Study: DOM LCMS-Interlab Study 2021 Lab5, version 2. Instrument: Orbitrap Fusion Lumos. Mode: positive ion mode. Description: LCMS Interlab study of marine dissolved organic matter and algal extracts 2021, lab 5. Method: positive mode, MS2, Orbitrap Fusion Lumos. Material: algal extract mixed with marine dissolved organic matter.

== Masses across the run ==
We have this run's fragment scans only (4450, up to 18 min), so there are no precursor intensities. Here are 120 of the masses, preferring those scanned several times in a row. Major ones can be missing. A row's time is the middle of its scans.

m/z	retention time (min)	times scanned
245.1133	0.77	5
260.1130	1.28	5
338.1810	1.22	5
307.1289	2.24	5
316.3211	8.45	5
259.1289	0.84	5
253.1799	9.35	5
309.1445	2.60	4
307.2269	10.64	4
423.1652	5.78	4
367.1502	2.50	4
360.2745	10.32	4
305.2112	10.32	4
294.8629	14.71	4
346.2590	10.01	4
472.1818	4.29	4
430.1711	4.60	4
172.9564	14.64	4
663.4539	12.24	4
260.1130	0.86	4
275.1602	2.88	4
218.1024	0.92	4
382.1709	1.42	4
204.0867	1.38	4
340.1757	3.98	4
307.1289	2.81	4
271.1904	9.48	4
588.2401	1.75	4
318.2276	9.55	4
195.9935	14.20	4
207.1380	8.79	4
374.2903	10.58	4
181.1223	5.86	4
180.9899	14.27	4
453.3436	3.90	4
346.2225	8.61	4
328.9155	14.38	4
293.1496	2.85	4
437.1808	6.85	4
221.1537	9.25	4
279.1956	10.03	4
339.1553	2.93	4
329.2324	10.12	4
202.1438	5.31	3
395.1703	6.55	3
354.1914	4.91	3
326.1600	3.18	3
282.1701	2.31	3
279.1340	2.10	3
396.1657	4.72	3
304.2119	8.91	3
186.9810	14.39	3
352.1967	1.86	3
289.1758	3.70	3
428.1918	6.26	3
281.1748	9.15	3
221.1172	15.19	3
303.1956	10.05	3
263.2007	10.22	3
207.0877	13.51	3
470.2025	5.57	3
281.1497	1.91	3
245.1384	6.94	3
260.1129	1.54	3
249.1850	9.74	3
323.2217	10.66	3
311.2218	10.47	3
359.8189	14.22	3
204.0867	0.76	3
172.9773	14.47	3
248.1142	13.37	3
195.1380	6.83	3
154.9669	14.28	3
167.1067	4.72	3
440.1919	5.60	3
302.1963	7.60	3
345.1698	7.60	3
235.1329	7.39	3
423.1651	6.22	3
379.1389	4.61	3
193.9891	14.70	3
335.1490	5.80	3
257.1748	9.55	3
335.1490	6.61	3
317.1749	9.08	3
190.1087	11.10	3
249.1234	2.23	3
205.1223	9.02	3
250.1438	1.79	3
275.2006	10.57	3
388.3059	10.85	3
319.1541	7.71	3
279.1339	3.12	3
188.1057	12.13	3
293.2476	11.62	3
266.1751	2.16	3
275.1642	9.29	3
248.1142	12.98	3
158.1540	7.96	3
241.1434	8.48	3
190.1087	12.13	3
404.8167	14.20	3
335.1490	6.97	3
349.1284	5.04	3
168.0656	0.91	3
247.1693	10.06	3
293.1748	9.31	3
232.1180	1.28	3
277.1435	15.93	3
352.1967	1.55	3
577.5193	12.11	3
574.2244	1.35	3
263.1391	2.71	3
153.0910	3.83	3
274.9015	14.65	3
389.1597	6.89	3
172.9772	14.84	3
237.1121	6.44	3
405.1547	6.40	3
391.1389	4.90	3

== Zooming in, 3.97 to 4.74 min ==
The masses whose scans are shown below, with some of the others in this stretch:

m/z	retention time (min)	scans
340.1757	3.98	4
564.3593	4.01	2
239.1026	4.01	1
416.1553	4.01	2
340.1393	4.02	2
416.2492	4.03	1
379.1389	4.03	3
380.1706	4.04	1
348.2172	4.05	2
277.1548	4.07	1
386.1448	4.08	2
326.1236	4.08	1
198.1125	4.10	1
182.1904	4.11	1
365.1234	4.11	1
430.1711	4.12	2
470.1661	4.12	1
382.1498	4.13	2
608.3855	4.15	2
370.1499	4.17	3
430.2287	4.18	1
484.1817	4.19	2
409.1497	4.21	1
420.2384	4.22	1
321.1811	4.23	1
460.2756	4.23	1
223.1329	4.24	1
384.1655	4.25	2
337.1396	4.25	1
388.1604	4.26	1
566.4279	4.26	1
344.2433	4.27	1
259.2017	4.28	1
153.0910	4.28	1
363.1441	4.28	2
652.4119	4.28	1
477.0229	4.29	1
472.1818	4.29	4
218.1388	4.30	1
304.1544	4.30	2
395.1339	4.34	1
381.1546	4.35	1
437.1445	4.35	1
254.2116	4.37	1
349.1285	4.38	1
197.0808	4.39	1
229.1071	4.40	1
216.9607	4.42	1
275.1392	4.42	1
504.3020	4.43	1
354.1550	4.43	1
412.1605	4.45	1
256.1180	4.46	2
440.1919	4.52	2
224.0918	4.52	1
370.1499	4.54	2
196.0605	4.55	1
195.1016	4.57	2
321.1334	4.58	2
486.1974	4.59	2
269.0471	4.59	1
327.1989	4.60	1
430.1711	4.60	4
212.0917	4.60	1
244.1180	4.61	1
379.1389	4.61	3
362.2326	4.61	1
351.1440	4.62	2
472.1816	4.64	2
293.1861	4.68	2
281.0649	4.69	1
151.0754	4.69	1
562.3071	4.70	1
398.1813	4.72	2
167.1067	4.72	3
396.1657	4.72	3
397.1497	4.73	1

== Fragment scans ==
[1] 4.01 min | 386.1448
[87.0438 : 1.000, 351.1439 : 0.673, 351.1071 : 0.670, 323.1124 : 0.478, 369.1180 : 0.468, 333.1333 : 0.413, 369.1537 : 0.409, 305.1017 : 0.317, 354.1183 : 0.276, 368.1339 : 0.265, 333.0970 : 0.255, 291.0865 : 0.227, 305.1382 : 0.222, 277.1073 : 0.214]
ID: Assigned product ions: 351.1071 C17H19O8+, 323.1124 C16H19O7+, 87.0438 C4H7O2+. Composition C17H24NO9+; not identified further. Estimated probability 0.99.

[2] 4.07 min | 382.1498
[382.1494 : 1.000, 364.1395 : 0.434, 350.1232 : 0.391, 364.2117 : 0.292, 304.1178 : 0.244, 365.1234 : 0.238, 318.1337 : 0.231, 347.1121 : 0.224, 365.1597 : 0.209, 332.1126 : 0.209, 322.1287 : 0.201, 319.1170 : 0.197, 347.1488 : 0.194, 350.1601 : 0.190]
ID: Losses from the precursor: NH3 to 365.1234, CH4O to 350.1232, H2O + NH3 to 347.1121, CH2O2 + H2O to 318.1337. Assigned product ions: 350.1232 C17H20NO7+, 347.1121 C18H19O7+, 318.1337 C17H20NO5+, 304.1178 C16H18NO5+. Composition C18H24NO8+; not identified further. Estimated probability 0.97.

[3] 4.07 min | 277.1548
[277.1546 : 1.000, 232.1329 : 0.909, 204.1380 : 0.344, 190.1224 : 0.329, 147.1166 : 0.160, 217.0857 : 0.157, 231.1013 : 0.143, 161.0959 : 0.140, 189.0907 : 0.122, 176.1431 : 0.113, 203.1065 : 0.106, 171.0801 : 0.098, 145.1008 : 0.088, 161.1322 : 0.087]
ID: Assigned product ions: 232.1329 C14H18NO2+, 231.1013 C14H15O3+, 217.0857 C13H13O3+, 204.1380 C13H18NO+, 190.1224 C12H16NO+, 147.1166 C11H15+. Composition C15H21N2O3+; not identified further. Estimated probability 0.98.

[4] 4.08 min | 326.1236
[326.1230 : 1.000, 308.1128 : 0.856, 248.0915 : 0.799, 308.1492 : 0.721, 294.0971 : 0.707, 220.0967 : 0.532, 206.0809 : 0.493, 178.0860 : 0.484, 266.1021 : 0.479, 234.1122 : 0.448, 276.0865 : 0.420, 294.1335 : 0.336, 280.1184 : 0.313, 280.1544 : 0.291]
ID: Composition C15H20NO7+; not identified further. Estimated probability 1.00.

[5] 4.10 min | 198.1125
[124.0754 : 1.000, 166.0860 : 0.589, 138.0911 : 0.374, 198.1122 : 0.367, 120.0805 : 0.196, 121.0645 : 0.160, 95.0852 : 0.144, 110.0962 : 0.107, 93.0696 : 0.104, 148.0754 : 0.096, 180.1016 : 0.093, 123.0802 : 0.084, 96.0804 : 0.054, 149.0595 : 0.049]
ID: Assigned ions: 166.0860 C9H12NO2+, 138.0911 C8H12NO+, 124.0754 C7H10NO+, 120.0805 C8H10N+. Composition C10H16NO3+; not identified further. Estimated probability 1.00.

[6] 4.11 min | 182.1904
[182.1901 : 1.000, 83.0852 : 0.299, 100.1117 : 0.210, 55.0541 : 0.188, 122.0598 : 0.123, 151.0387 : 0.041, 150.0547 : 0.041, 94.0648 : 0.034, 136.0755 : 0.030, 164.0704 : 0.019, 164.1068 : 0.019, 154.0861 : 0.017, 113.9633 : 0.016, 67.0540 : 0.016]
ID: Composition C12H24N+; not identified further. Estimated probability 1.00.

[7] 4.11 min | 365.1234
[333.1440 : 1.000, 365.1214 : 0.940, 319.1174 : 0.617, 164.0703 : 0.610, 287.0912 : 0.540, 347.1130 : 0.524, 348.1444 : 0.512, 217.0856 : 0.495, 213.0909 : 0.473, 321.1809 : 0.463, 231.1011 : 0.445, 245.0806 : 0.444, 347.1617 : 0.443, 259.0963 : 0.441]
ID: Losses from the precursor: H2O to 347.1130, CH2O2 to 319.1174. Assigned ions: 319.1174 C17H19O6+, 287.0912 C16H15O5+, 217.0856 C13H13O3+, 213.0909 C14H13O2+. C18H21O8+; most likely C18H20O8 as [M+H]+. No structure assigned. Estimated probability 0.83.

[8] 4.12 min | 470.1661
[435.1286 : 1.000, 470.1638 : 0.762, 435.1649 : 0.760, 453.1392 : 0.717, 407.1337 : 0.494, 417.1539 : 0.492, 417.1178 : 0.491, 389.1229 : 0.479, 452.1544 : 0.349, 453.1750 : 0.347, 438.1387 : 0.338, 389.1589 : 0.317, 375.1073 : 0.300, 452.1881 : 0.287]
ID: Losses from the precursor: NH3 to 453.1392, H2O to 452.1544, CH4O to 438.1387, H2O + NH3 to 435.1286. Assigned product ions: 453.1392 C21H25O11+, 435.1286 C21H23O10+, 417.1178 C21H21O9+, 407.1337 C20H23O9+. Ion formula probably C21H28NO11+. Estimated probability 0.88.

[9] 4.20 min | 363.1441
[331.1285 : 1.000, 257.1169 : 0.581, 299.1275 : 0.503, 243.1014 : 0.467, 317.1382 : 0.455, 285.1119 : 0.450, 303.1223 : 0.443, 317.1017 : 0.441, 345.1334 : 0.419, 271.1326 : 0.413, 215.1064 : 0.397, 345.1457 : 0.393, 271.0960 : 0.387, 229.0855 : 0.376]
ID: Losses from the precursor: CH2O2 to 317.1382, C2H6O to 317.1017, C2H4O2 to 303.1223, CH2O2 + H2O to 299.1275. Assigned ions: 299.1275 C18H19O4+, 257.1169 C16H17O3+. C19H23O7+; most likely C19H22O7 as [M+H]+. No structure assigned. Estimated probability 0.93.

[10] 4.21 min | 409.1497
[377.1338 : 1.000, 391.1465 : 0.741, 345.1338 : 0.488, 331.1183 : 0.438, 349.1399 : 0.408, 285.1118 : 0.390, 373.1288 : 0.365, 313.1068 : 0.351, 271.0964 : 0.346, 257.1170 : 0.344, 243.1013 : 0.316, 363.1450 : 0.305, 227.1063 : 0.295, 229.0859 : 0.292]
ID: Losses from the precursor: CH2O2 + H2O to 345.1338, C6H12O6 to 229.0859. Formula: undetermined. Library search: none.

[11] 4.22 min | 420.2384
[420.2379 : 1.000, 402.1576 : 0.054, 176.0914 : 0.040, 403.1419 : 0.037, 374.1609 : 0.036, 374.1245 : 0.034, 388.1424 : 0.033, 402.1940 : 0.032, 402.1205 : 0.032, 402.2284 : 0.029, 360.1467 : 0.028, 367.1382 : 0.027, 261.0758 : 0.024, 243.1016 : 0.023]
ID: Reads as calcium adduct ion (CaC18H37N4O3Na+). Estimated probability 0.63.

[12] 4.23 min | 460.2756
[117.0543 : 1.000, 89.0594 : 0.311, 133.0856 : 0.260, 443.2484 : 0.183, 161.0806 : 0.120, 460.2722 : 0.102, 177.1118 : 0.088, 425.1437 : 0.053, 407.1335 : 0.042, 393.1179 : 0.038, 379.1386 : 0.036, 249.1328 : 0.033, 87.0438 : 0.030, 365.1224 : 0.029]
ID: Losses from the precursor: NH3 to 443.2484. Assigned ions: 443.2484 C19H39O11+, 133.0856 C6H13O3+, 117.0543 C5H9O3+, 89.0594 C4H9O2+. Likely COC(=O)COCCOCCOCCOCCOCCOCCOCCOCCO (C19H38O11, [M+NH4]+). Estimated probability 0.72. Likely class: Carboxylic acids and derivatives.
Chance of each structure for C19H38O11 [M+NH4]+: COC(=O)COCCOCCOCCOCCOCCOCCOCCOCCO, p=72%; O=C(O)CCOCCOCCOCCOCCOCCOCCOCCOCCO, p=5%; something else, p=23%

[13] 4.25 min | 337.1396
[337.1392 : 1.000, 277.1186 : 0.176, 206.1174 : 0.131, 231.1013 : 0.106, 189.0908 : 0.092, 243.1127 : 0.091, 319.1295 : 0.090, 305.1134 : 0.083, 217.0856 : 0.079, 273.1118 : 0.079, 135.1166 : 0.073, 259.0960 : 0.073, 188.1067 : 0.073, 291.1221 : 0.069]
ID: Losses from the precursor: CH4O to 305.1134, C2H4O2 to 277.1186. Ion formula probably C16H21N2O6+. This scan alone may not settle the call. Estimated probability 0.80.

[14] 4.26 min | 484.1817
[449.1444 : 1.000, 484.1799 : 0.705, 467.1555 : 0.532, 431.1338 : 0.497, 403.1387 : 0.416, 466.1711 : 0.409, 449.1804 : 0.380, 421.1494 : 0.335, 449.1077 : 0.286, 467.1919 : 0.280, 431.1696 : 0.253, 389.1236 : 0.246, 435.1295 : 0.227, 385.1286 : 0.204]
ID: Losses from the precursor: H2O to 466.1711, H2O + NH3 to 449.1444. Fragments: 449.1444 C22H25O10+, 431.1338 C22H23O9+. Composition C22H30NO11+; not identified further.

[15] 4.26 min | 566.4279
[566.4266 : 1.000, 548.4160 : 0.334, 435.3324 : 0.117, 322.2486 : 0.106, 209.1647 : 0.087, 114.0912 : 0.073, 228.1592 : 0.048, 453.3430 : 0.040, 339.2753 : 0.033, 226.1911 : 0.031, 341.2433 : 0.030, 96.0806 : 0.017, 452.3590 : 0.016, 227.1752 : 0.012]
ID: Losses from the precursor: H2O to 548.4160. Assigned product ions: 548.4160 C30H54N5O4+, 435.3324 C24H43N4O3+, 322.2486 C18H32N3O2+. Tentatively O=C1CCCCCNC(=O)CCCCCNC(=O)CCCCCNC(=O)CCCCCNC(=O)CCCCCN1 (C30H55N5O5, [M+H]+). Estimated probability 0.58.
Chance of each structure for C30H55N5O5 [M+H]+: O=C1CCCCCNC(=O)CCCCCNC(=O)CCCCCNC(=O)CCCCCNC(=O)CCCCCN1, p=58%; something else, p=42%

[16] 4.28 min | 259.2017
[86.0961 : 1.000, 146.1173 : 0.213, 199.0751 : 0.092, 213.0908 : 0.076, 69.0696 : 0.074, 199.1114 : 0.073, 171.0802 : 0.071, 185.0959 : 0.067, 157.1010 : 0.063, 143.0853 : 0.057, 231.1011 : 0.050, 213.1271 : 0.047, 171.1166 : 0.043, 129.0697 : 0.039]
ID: Fragment formulas: 146.1173 C7H16NO2+, 86.0961 C5H12N+, 69.0696 C5H9+. Tentatively Leu-leu-ome, COC(=O)C(CC(C)C)NC(=O)C(N)CC(C)C or a related isomer (C13H26N2O3, [M+H]+). Estimated probability 0.57.

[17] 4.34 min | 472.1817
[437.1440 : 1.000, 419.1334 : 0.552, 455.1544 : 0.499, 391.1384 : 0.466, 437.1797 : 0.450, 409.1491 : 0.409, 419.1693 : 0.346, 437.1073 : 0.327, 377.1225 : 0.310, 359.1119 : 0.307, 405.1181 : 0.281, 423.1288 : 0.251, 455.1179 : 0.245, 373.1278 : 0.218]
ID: Losses from the precursor: NH3 to 455.1544, H2O + NH3 to 437.1440. Ranked ion formulas (unconfirmed): C21H30NO11+ 0.87. If C21H30NO11+: peaks explained: 455.1544 C21H27O11+, 437.1440 C21H25O10+, 419.1334 C21H23O9+. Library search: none.

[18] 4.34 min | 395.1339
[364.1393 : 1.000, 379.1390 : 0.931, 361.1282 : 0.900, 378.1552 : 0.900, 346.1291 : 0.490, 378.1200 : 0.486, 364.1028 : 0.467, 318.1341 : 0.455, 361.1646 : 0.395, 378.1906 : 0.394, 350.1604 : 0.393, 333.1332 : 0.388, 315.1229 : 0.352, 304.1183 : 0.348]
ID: Ion formula probably C19H23O9+. Possibly formed in the source.

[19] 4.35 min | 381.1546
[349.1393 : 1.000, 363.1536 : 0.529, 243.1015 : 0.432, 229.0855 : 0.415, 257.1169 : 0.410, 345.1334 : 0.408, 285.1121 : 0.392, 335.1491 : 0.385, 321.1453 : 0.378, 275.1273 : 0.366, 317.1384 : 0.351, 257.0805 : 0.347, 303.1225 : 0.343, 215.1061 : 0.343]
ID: Losses from the precursor: 2 H2O to 345.1334, CH2O2 to 335.1491, CH2O2 + H2O to 317.1384. Peaks explained: 345.1334 C19H21O6+, 257.1169 C16H17O3+, 243.1015 C15H15O3+, 229.0855 C14H13O3+. C19H25O8+; most likely C19H24O8 as [M+H]+. No structure assigned. Estimated probability 0.91.

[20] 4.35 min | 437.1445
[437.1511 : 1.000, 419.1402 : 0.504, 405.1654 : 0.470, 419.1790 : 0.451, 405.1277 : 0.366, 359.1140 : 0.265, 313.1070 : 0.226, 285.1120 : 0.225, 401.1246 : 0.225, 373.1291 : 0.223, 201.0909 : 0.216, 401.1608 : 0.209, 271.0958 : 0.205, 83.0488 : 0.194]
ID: By mass alone: 83.0488 C5H7O+. Formula: undetermined. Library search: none.

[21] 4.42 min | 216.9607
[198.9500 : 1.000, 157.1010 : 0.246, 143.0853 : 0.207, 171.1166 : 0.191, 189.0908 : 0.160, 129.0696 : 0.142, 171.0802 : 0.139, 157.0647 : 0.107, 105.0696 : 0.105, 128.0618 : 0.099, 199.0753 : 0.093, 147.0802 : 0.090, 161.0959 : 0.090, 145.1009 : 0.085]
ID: Losses from the precursor: H2O to 198.9500. C6H6BrN2O2+; most likely C6H5BrN2O2 as [M+H]+. No structure assigned.

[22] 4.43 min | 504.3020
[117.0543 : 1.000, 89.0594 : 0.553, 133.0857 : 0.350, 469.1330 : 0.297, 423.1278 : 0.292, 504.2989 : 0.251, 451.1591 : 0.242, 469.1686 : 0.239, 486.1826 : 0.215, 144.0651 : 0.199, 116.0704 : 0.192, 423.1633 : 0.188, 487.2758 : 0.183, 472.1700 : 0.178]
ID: Ion formula probably C21H46NO12+. This scan alone may not settle the call.

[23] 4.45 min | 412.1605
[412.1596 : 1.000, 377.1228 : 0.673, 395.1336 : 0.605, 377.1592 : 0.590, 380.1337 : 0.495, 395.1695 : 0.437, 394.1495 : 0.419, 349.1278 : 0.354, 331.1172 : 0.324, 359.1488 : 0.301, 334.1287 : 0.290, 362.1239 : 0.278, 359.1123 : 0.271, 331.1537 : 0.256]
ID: Losses from the precursor: NH3 to 395.1336, H2O to 394.1495, CH4O to 380.1337, H2O + NH3 to 377.1228. Peaks explained: 395.1336 C19H23O9+, 394.1495 C19H24NO8+, 380.1337 C18H22NO8+, 377.1228 C19H21O8+, 349.1278 C18H21O7+, 331.1172 C18H19O6+. Ion formula probably C19H26NO9+. Estimated probability 0.76.

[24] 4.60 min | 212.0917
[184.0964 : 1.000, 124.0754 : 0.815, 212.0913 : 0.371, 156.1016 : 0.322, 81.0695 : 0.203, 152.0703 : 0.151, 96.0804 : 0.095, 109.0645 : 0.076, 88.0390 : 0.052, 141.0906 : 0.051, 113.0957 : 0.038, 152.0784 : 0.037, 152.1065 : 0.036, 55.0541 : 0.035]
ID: Assigned ions: 184.0964 C9H14NO3+, 156.1016 C8H14NO2+, 124.0754 C7H10NO+, 81.0695 C6H9+. Composition C10H14NO4+; not identified further. Estimated probability 0.99.

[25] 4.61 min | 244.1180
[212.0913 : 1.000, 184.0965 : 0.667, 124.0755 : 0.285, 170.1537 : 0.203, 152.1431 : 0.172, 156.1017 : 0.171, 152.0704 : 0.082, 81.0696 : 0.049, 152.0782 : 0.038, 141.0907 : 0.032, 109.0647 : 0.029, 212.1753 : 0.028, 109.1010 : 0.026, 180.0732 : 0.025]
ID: Fragment formulas: 212.0913 C10H14NO4+, 184.0965 C9H14NO3+, 156.1017 C8H14NO2+, 124.0755 C7H10NO+. C11H18NO5+; most likely C11H17NO5 as [M+H]+. No structure assigned. Estimated probability 0.94. Likely class: Carboxylic acids and derivatives.

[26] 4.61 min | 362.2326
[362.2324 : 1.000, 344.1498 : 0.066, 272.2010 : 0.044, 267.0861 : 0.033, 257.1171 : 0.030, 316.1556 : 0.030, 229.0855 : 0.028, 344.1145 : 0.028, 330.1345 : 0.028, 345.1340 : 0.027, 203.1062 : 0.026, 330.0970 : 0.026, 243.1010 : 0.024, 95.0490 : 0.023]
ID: Ion formula probably C21H32NO4+. This scan alone may not settle the call.

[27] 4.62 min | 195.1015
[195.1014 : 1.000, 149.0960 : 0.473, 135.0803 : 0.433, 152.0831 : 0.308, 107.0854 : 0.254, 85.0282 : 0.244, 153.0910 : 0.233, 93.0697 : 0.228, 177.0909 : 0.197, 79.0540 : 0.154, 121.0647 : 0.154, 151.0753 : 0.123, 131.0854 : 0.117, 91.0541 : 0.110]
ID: Fragment formulas: 149.0960 C10H13O+, 135.0803 C9H11O+. Composition C11H15O3+; not identified further. Estimated probability 1.00.

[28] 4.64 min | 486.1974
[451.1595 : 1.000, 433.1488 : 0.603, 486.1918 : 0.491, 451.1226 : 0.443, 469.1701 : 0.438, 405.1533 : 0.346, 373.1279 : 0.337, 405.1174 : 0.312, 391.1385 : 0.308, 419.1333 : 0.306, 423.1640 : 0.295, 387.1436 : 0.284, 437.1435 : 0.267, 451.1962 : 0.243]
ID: Assigned ions: 469.1701 C22H29O11+, 451.1595 C22H27O10+, 433.1488 C22H25O9+. C22H32NO11+; most likely C22H28O11 as [M+NH4]+. No structure assigned. Estimated probability 0.96.

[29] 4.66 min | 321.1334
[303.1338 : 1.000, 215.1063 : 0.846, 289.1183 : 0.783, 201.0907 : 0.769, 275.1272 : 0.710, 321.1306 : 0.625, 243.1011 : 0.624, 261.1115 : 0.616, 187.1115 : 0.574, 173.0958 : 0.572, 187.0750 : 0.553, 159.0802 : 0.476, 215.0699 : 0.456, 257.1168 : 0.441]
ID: Losses from the precursor: CH2O2 to 275.1272, C2H4O2 to 261.1115, CH2O2 + H2O to 257.1168, C6H10O5 to 159.0802. Peaks explained: 275.1272 C16H19O4+, 261.1115 C15H17O4+, 243.1011 C15H15O3+, 215.1063 C14H15O2+, 201.0907 C13H13O2+, 187.1115 C13H15O+. C17H21O6+; most likely C17H20O6 as [M+H]+. No structure assigned. Estimated probability 0.94.

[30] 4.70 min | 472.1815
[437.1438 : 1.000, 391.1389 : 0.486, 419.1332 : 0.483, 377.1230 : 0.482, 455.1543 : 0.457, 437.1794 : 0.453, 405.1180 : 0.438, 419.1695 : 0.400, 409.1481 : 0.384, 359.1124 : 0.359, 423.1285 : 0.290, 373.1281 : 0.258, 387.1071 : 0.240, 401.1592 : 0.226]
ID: Assigned ions: 437.1438 C21H25O10+, 391.1389 C20H23O8+. C21H30NO11+; most likely C21H26O11 as [M+NH4]+. No structure assigned. Estimated probability 0.99.

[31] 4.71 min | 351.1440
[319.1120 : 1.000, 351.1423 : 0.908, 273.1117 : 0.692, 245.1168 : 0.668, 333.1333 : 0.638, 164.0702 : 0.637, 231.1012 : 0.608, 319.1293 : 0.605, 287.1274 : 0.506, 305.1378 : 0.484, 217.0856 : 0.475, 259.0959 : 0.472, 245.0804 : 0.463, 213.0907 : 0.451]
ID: Losses from the precursor: H2O to 333.1333, CH2O2 to 305.1378, CH2O2 + H2O to 287.1274. Fragment formulas: 333.1333 C18H21O6+, 305.1378 C17H21O5+, 287.1274 C17H19O4+, 273.1117 C16H17O4+, 245.1168 C15H17O3+, 231.1012 C14H15O3+. C18H23O7+; most likely C18H22O7 as [M+H]+. No structure assigned. Estimated probability 0.88.

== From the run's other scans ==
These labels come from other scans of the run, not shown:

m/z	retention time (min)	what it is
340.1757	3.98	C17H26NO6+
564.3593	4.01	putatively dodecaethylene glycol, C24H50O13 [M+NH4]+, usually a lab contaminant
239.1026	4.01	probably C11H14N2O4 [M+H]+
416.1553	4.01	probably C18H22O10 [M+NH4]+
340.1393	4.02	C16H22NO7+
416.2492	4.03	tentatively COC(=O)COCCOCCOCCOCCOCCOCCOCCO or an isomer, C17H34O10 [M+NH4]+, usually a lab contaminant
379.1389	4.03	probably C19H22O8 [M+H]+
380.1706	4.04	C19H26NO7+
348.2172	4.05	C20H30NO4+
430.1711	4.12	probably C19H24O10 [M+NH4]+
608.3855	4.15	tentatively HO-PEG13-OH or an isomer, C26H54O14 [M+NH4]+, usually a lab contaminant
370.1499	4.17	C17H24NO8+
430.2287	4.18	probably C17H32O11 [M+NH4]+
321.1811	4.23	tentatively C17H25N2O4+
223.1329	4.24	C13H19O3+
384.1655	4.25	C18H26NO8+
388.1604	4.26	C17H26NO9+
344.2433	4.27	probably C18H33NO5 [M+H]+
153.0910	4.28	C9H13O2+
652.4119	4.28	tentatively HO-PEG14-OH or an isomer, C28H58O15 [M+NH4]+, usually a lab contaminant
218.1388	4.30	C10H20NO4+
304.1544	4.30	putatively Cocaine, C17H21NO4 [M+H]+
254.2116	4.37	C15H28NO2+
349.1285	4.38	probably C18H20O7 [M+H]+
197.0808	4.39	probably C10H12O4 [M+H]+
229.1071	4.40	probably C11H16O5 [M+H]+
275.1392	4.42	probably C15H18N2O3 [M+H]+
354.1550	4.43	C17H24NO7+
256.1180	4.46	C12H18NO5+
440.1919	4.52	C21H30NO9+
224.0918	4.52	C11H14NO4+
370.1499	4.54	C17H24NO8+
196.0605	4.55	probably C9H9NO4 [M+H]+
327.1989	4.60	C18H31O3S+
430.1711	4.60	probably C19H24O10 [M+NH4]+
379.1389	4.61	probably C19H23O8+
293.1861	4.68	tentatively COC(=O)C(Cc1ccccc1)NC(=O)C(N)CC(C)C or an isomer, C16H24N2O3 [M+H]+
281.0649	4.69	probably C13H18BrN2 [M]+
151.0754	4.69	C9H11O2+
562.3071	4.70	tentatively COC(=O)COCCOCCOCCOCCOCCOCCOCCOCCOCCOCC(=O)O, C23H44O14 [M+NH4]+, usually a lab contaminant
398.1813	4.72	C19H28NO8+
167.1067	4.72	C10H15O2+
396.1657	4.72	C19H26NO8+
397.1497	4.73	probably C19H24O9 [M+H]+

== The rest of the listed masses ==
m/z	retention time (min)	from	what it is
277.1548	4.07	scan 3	C15H21N2O3+
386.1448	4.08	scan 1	C17H24NO9+
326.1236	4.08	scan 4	C15H20NO7+
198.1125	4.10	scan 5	C10H16NO3+
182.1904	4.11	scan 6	C12H24N+
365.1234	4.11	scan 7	probably C18H20O8 [M+H]+
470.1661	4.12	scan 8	tentatively C21H28NO11+
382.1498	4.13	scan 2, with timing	probably [M+NH4]+ of the molecule that gives 365.1234 (C18H20O8)
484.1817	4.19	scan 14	probably C22H30NO11+
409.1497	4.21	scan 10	unlabelled
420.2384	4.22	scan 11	probably a calcium adduct ion
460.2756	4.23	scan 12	likely COC(=O)COCCOCCOCCOCCOCCOCCOCCOCCO, C19H38O11 [M+NH4]+, usually a lab contaminant
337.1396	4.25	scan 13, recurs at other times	tentatively C16H21N2O6+ (perhaps background, or a peak's tail)
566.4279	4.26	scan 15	tentatively O=C1CCCCCNC(=O)CCCCCNC(=O)CCCCCNC(=O)CCCCCNC(=O)CCCCCN1, C30H55N5O5 [M+H]+, usually a lab contaminant
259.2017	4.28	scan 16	tentatively Leu-leu-ome or an isomer, C13H26N2O3 [M+H]+
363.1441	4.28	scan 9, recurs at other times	probably C19H22O7 [M+H]+ (perhaps background, or a peak's tail)
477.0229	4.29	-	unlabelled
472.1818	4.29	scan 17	unlabelled
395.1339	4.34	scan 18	tentatively C19H23O9+
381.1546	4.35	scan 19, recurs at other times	probably C19H24O8 [M+H]+ (perhaps background, or a peak's tail)
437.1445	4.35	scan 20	unlabelled
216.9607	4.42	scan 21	probably C6H5BrN2O2 [M+H]+
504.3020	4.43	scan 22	tentatively C21H46NO12+
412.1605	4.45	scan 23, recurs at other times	tentatively C19H26NO9+ (perhaps background, or a peak's tail)
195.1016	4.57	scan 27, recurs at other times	C11H15O3+ (perhaps background, or a peak's tail)
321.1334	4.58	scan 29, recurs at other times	probably C17H20O6 [M+H]+ (perhaps background, or a peak's tail)
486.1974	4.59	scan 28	probably C22H28O11 [M+NH4]+
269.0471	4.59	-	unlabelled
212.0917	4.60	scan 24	C10H14NO4+
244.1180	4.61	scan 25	probably C11H17NO5 [M+H]+
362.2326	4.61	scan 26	tentatively C21H32NO4+
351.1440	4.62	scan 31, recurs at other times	probably C18H22O7 [M+H]+ (perhaps background, or a peak's tail)
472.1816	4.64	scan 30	probably C21H26O11 [M+NH4]+

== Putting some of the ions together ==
- At 4.11 min, 2 masses probably come from one molecule, C18H20O8: 365.1234 [M+H]+ and 382.1498 [M+NH4]+.